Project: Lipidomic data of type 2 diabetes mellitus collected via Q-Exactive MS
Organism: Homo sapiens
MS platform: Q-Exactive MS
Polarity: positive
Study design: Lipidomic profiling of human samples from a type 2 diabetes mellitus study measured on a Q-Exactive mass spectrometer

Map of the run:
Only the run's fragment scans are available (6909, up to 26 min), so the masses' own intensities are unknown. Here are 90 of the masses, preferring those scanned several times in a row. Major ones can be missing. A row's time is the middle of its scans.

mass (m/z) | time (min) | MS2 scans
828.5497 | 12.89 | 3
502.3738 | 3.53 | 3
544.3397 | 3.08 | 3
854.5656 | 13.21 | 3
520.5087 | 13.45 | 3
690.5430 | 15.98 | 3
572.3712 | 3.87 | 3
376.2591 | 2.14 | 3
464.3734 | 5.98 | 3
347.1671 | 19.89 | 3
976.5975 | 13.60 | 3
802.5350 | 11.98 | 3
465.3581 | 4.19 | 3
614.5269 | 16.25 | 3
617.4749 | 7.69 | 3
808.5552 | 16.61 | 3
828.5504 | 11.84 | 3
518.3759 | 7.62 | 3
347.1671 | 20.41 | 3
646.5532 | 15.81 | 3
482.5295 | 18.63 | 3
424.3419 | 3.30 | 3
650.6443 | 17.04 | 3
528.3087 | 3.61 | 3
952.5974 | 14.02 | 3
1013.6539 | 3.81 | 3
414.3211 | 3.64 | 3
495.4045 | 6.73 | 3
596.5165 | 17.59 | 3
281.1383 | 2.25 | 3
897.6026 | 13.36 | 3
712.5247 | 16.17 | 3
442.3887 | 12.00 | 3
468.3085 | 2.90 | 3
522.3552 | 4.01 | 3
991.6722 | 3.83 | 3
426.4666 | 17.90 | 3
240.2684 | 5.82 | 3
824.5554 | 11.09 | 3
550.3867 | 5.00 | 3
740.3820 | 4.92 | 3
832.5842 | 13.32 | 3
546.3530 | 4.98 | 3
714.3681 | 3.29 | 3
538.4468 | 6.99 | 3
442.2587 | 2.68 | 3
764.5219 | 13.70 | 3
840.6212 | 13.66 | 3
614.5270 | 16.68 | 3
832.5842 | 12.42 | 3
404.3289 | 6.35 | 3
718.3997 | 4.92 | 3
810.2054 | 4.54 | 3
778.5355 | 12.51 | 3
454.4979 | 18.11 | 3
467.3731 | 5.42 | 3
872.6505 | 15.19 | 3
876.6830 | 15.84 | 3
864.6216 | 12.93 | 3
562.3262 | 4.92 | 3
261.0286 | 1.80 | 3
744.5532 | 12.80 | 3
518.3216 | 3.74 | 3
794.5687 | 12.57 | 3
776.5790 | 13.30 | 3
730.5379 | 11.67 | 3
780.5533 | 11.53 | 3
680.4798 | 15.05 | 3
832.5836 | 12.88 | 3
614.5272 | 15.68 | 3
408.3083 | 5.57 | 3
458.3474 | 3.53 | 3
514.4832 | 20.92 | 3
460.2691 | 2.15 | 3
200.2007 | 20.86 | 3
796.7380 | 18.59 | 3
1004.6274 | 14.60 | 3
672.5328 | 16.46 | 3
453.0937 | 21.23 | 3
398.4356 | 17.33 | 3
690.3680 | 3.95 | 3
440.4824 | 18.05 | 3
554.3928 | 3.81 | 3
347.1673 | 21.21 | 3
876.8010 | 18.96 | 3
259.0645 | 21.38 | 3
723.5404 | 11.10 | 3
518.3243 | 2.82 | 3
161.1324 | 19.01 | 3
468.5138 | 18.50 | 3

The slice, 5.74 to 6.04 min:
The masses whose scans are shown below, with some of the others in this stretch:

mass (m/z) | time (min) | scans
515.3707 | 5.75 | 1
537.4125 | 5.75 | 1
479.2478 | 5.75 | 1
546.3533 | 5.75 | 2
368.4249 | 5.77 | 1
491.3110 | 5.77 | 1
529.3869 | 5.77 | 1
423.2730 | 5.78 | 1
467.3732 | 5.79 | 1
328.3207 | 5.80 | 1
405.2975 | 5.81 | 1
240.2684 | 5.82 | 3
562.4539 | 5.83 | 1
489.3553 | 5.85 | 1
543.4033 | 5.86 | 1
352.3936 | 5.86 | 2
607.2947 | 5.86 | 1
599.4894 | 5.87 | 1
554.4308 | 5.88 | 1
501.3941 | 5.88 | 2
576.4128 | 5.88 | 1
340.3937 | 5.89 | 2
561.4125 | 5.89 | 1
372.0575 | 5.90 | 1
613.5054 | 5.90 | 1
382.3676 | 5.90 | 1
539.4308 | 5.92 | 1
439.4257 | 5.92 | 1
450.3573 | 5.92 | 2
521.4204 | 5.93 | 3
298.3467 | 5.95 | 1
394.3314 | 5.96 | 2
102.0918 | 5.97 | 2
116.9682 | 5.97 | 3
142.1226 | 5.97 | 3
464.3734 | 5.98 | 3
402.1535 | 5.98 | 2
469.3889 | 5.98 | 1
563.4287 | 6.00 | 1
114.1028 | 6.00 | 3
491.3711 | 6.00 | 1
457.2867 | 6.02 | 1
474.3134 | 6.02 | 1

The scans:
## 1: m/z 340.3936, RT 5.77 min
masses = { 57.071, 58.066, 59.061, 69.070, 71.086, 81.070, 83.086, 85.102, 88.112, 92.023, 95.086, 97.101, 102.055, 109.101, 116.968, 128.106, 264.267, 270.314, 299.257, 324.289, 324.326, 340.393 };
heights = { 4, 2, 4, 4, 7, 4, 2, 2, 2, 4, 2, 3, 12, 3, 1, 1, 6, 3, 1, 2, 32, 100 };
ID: Best ion formula, uncertain: C23H50N+. This scan alone may not settle the call.

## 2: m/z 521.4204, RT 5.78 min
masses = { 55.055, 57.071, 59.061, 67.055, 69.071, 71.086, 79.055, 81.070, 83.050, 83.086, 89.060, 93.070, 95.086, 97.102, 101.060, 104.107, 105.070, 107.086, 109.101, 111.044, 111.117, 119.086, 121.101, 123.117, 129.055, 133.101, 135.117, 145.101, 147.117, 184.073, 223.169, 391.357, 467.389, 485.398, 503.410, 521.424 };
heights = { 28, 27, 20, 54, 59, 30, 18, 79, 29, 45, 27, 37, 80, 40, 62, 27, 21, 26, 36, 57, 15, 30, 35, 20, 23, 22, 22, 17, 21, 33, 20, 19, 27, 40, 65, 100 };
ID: Precursor loses 3 H2O to 467.389. By mass alone: 147.117 C11H15+, 135.117 C10H15+, 133.101 C10H13+, 129.055 C6H9O3+, 123.117 C9H15+, 121.101 C9H13+, 119.086 C9H11+, 111.117 C8H15+, 111.044 C6H7O2+, 109.101 C8H13+, 107.086 C8H11+, 105.070 C8H9+, 104.107 C5H14NO+, 101.060 C5H9O2+, 97.102 C7H13+, 95.086 C7H11+, 93.070 C7H9+, 89.060 C4H9O2+, 83.086 C6H11+, 83.050 C5H7O+, 81.070 C6H9+, 79.055 C6H7+, 71.086 C5H11+, 69.071 C5H9+, 67.055 C5H7+. Often a marker: 104.107 (choline), 89.060 (polyethylene glycol unit); isomers are possible. Formula: undetermined. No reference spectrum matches.

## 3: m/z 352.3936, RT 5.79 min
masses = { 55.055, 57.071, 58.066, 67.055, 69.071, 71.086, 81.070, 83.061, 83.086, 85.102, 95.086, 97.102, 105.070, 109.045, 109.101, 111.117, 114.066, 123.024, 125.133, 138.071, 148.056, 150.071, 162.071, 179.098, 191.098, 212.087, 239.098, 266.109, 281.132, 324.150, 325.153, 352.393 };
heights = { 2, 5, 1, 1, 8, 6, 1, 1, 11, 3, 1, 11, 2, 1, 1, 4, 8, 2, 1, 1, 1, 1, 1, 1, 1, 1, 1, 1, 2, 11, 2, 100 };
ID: Best ion formula, uncertain: C24H50N+. Confidence 0.61.
Peaks: 352.393 C24H50N+ (precursor) | 125.133 C9H17+ | 111.117 C8H15+ | 109.101 C8H13+ | 97.102 C7H13+ | 95.086 C7H11+ | 85.102 C6H13+ | 83.086 C6H11+ | 81.070 C6H9+ | 71.086 C5H11+ | 69.071 C5H9+ | 67.055 C5H7+ | 58.066 C3H8N+ | 57.071 C4H9+ | 55.055 C4H7+
Possible structures for C24H49N [M+H]+ (probability): CCCCCCCCCCCCCCC=CCCCCCCCCN (in silico), p=0.11 | not listed, p=0.89

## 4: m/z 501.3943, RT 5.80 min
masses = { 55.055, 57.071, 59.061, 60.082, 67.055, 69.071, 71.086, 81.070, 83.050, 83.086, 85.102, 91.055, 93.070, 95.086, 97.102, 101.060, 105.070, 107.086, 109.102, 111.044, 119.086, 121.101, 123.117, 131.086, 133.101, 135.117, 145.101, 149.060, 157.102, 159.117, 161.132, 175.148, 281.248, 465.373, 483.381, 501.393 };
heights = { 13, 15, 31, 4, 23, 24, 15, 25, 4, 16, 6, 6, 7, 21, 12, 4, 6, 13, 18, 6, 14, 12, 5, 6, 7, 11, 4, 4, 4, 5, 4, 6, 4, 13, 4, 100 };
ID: Ion formula C32H53O4+; adduct and structure open. Confidence 0.97.
Peaks: 501.393 C32H53O4+ (precursor) | 465.373 C32H49O2+ (2 H2O lost) | 281.248 C18H33O2+ | 175.148 C13H19+ | 161.132 C12H17+ | 159.117 C12H15+ | 157.102 C12H13+ | 149.060 C9H9O2+ | 145.101 C11H13+ | 135.117 C10H15+ | 133.101 C10H13+ | 131.086 C10H11+ | 123.117 C9H15+ | 121.101 C9H13+ | 119.086 C9H11+ | 111.044 C6H7O2+ | 109.102 C8H13+ | 107.086 C8H11+ | 105.070 C8H9+ | 101.060 C5H9O2+ | 97.102 C7H13+ | 95.086 C7H11+ | 93.070 C7H9+ | 91.055 C7H7+ | 85.102 C6H13+ | 83.086 C6H11+ | 83.050 C5H7O+ | 81.070 C6H9+ | 71.086 C5H11+ | 69.071 C5H9+ | 67.055 C5H7+ | 57.071 C4H9+ | 55.055 C4H7+

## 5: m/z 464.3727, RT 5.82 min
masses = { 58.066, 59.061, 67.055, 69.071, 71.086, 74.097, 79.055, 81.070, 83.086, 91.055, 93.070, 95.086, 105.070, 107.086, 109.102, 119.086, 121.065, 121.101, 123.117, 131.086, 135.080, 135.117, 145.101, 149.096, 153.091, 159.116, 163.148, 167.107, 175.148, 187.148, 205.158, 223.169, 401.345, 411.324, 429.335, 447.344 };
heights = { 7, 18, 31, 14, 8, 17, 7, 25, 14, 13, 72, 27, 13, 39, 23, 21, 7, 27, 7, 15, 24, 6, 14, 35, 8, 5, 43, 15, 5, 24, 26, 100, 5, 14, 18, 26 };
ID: Best ion formula, uncertain: C28H50NO4+. Confidence 0.50.
Peaks: 223.169 C14H23O2+ | 205.158 C14H21O+ | 187.148 C14H19+ | 175.148 C13H19+ | 167.107 C10H15O2+ | 163.148 C12H19+ | 153.091 C9H13O2+ | 149.096 C10H13O+ | 145.101 C11H13+ | 135.117 C10H15+ | 135.080 C9H11O+ | 131.086 C10H11+ | 123.117 C9H15+ | 121.101 C9H13+ | 121.065 C8H9O+ | 119.086 C9H11+ | 109.102 C8H13+ | 107.086 C8H11+ | 105.070 C8H9+ | 95.086 C7H11+ | 93.070 C7H9+ | 91.055 C7H7+ | 83.086 C6H11+ | 81.070 C6H9+ | 79.055 C6H7+ | 74.097 C4H12N+ | 71.086 C5H11+ | 69.071 C5H9+ | 67.055 C5H7+ | 58.066 C3H8N+

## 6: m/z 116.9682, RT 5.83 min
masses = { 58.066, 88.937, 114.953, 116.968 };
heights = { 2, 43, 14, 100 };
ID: Likely inorganic or metal-containing ion. Confidence 0.80.

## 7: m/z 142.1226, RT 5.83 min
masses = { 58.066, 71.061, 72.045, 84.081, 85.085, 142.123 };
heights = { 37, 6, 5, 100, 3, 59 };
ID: Likely formula C8H15NO ([M+H]+, ion C8H16NO+). Confidence 0.72.
Peaks: 142.123 C8H16NO+ (precursor) | 84.081 C5H10N+ (C3H6O lost) | 72.045 C3H6NO+ (C5H10 lost) | 58.066 C3H8N+ (C5H8O lost)

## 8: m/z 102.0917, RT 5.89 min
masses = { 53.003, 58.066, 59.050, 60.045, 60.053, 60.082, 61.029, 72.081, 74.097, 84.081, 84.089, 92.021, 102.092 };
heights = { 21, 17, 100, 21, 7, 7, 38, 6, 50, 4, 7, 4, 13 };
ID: Best ion formula, uncertain: C5H12NO+. Confidence 0.90.
Peaks: 102.092 C5H12NO+ (precursor) | 74.097 C4H12N+ (CO lost) | 72.081 C4H10N+ (CH2O lost) | 60.082 C3H10N+ (C2H2O lost) | 60.045 C2H6NO+ (C3H6 lost) | 59.050 C3H7O+ (C2H5N lost) | 58.066 C3H8N+ (C2H4O lost)

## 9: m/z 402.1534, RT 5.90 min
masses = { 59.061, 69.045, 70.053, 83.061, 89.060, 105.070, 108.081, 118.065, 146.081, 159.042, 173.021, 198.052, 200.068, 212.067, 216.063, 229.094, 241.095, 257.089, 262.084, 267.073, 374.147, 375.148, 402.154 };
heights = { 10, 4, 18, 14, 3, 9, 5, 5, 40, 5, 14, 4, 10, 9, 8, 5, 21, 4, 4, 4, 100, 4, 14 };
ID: By mass alone: 118.065 C8H8N+, 108.081 C7H10N+, 105.070 C8H9+, 83.061 C4H7N2+, 59.061 C2H7N2+. Formula: undetermined. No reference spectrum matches.

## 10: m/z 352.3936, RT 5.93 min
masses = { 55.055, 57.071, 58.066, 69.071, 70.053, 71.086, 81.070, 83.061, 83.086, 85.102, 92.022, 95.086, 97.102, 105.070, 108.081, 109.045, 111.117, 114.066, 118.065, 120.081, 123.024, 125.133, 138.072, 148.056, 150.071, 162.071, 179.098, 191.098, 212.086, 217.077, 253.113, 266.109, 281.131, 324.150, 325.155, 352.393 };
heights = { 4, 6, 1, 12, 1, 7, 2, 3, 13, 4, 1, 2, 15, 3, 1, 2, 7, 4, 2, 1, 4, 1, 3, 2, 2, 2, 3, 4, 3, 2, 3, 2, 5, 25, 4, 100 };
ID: Best ion formula, uncertain: C24H50N+. Confidence 0.61.
Peaks: 352.393 C24H50N+ (precursor) | 111.117 C8H15+ | 97.102 C7H13+ | 95.086 C7H11+ | 85.102 C6H13+ | 83.086 C6H11+ | 81.070 C6H9+ | 71.086 C5H11+ | 69.071 C5H9+ | 58.066 C3H8N+ | 57.071 C4H9+ | 55.055 C4H7+

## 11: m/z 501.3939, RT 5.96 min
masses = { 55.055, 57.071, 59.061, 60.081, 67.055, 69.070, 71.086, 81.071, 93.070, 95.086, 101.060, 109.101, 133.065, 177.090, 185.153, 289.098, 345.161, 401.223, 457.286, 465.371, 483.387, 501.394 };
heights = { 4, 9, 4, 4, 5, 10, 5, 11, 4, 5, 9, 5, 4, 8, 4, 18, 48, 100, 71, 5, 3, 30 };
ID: Ion formula C32H53O4+; adduct and structure open. This scan alone may not settle the call. Much of the strong signal is not assigned to this ion.

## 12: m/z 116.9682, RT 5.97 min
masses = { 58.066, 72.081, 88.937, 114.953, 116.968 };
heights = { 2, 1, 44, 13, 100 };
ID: Likely inorganic or metal-containing ion. Confidence 0.80.

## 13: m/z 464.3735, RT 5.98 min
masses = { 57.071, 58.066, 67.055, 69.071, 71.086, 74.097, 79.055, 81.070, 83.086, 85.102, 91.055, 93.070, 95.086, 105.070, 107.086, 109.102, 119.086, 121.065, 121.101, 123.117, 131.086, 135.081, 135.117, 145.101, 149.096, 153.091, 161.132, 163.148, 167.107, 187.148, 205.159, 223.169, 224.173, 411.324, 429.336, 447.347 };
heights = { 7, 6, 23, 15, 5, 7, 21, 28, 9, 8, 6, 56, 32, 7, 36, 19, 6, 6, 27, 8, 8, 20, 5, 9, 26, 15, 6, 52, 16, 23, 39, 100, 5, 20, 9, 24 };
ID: Best ion formula, uncertain: C28H50NO4+. Confidence 0.50.
Peaks: 447.347 C28H47O4+ (NH3 lost) | 205.159 C14H21O+ | 187.148 C14H19+ | 167.107 C10H15O2+ | 163.148 C12H19+ | 161.132 C12H17+ | 153.091 C9H13O2+ | 149.096 C10H13O+ | 135.117 C10H15+ | 135.081 C9H11O+ | 131.086 C10H11+ | 123.117 C9H15+ | 121.101 C9H13+ | 121.065 C8H9O+ | 119.086 C9H11+ | 109.102 C8H13+ | 107.086 C8H11+ | 105.070 C8H9+ | 95.086 C7H11+ | 93.070 C7H9+ | 91.055 C7H7+ | 85.102 C6H13+ | 83.086 C6H11+ | 81.070 C6H9+ | 79.055 C6H7+ | 74.097 C4H12N+ | 71.086 C5H11+ | 69.071 C5H9+ | 67.055 C5H7+ | 58.066 C3H8N+ | 57.071 C4H9+

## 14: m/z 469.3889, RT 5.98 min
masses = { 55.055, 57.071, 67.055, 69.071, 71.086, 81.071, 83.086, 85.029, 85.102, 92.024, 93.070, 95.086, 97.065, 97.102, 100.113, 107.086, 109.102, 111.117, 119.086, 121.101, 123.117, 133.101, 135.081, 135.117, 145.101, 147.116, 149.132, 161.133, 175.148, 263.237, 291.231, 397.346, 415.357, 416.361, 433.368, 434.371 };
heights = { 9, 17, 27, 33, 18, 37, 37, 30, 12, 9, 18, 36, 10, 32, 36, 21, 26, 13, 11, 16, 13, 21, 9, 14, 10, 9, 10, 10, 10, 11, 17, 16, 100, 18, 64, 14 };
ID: By mass alone: 161.133 C12H17+, 149.132 C11H17+, 135.117 C10H15+, 135.081 C9H11O+, 133.101 C10H13+, 123.117 C9H15+, 121.101 C9H13+, 119.086 C9H11+, 111.117 C8H15+, 109.102 C8H13+, 107.086 C8H11+, 100.113 C6H14N+, 97.102 C7H13+, 97.065 C6H9O+, 95.086 C7H11+, 93.070 C7H9+, 85.102 C6H13+, 85.029 C4H5O2+, 83.086 C6H11+, 81.071 C6H9+, 71.086 C5H11+. Formula: undetermined. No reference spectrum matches.

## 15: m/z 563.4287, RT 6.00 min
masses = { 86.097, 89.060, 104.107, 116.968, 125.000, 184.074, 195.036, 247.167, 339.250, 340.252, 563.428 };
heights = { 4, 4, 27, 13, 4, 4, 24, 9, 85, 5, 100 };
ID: By mass alone: 104.107 C5H14NO+, 86.097 C5H12N+. Often a marker: 104.107 (choline); isomers are possible. Formula: undetermined. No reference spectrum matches.

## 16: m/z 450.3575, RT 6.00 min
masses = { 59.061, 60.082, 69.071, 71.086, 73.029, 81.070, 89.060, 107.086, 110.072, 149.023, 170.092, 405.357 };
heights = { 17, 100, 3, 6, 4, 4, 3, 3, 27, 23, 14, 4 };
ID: Best ion formula, uncertain: C27H48NO4+. The call may need more than this one scan. Confidence 0.65.
Peaks: 149.023 C8H5O3+ | 71.086 C5H11+

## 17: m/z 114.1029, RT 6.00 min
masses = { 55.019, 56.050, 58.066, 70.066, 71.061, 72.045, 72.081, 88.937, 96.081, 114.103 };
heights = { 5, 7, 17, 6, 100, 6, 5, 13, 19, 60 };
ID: Likely formula C5H11N3 ([M+H]+, ion C5H12N3+). Confidence 0.73.
Peaks: 114.103 C5H12N3+ (precursor) | 72.081 C4H10N+ (CH2N2 lost) | 71.061 C3H7N2+ (C2H5N lost) | 70.066 C4H8N+ (CH4N2 lost) | 58.066 C3H8N+ (C2H4N2 lost) | 56.050 C3H6N+ (C2H6N2 lost)

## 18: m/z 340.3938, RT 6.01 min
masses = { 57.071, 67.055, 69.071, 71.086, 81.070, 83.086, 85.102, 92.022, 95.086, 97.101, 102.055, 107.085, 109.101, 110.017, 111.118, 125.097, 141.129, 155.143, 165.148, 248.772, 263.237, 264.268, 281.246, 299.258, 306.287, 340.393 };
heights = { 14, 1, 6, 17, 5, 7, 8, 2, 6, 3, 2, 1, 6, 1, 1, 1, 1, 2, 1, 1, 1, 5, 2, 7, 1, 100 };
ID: Best ion formula, uncertain: C23H50N+. This scan alone may not settle the call. Confidence 0.74.
Peaks: 340.393 C23H50N+ (precursor) | 111.118 C8H15+ | 97.101 C7H13+ | 85.102 C6H13+ | 83.086 C6H11+ | 71.086 C5H11+ | 69.071 C5H9+ | 57.071 C4H9+

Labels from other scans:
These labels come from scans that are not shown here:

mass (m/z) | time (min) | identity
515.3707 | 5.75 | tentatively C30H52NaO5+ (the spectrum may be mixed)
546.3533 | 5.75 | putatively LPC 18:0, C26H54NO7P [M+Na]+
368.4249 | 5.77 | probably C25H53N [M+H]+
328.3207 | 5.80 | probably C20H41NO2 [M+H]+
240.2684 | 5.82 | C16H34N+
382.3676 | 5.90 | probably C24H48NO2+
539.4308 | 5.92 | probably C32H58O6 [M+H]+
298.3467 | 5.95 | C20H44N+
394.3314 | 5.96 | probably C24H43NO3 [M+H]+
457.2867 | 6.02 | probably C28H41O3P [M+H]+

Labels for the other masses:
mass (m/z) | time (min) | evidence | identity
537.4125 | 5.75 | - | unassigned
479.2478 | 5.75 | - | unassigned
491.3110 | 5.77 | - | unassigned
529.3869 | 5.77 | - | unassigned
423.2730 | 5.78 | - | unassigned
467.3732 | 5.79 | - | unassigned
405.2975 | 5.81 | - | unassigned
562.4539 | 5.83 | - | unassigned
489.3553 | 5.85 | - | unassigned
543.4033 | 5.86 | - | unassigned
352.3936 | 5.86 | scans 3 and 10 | tentatively C24H50N+
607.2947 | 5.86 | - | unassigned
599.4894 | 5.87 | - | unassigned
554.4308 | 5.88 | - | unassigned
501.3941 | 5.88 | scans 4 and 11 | C32H53O4+
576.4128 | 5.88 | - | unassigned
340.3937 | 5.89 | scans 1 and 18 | tentatively C23H50N+
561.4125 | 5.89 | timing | probably [M+Na]+ of the molecule that gives 539.4308 (C32H58O6)
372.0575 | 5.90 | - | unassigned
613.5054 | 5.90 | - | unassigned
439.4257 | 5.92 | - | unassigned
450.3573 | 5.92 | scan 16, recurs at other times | tentatively C27H48NO4+ (perhaps background, or a peak's tail)
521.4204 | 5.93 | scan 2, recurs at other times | unassigned (perhaps background, or a peak's tail)
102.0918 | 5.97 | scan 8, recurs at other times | tentatively C5H12NO+ (perhaps background, or a peak's tail)
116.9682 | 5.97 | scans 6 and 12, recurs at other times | probably an inorganic or metal-containing ion (perhaps background, or a peak's tail)
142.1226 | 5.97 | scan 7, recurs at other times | probably C8H15NO [M+H]+ (perhaps background, or a peak's tail)
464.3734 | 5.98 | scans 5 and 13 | tentatively C28H50NO4+
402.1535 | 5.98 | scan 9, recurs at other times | unassigned (perhaps background, or a peak's tail)
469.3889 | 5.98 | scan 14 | unassigned
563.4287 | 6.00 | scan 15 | unassigned
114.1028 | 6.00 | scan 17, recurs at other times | probably C5H11N3 [M+H]+ (perhaps background, or a peak's tail)
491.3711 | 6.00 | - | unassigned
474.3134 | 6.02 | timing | probably [M+NH4]+ of the molecule that gives 457.2867 (C28H41O3P)

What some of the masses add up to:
- At 5.92 min, 2 masses probably come from one molecule, C32H58O6: 539.4308 [M+H]+ and 561.4125 [M+Na]+.
- At 6.02 min, 2 masses probably come from one molecule, C28H41O3P: 457.2867 [M+H]+ and 474.3134 [M+NH4]+.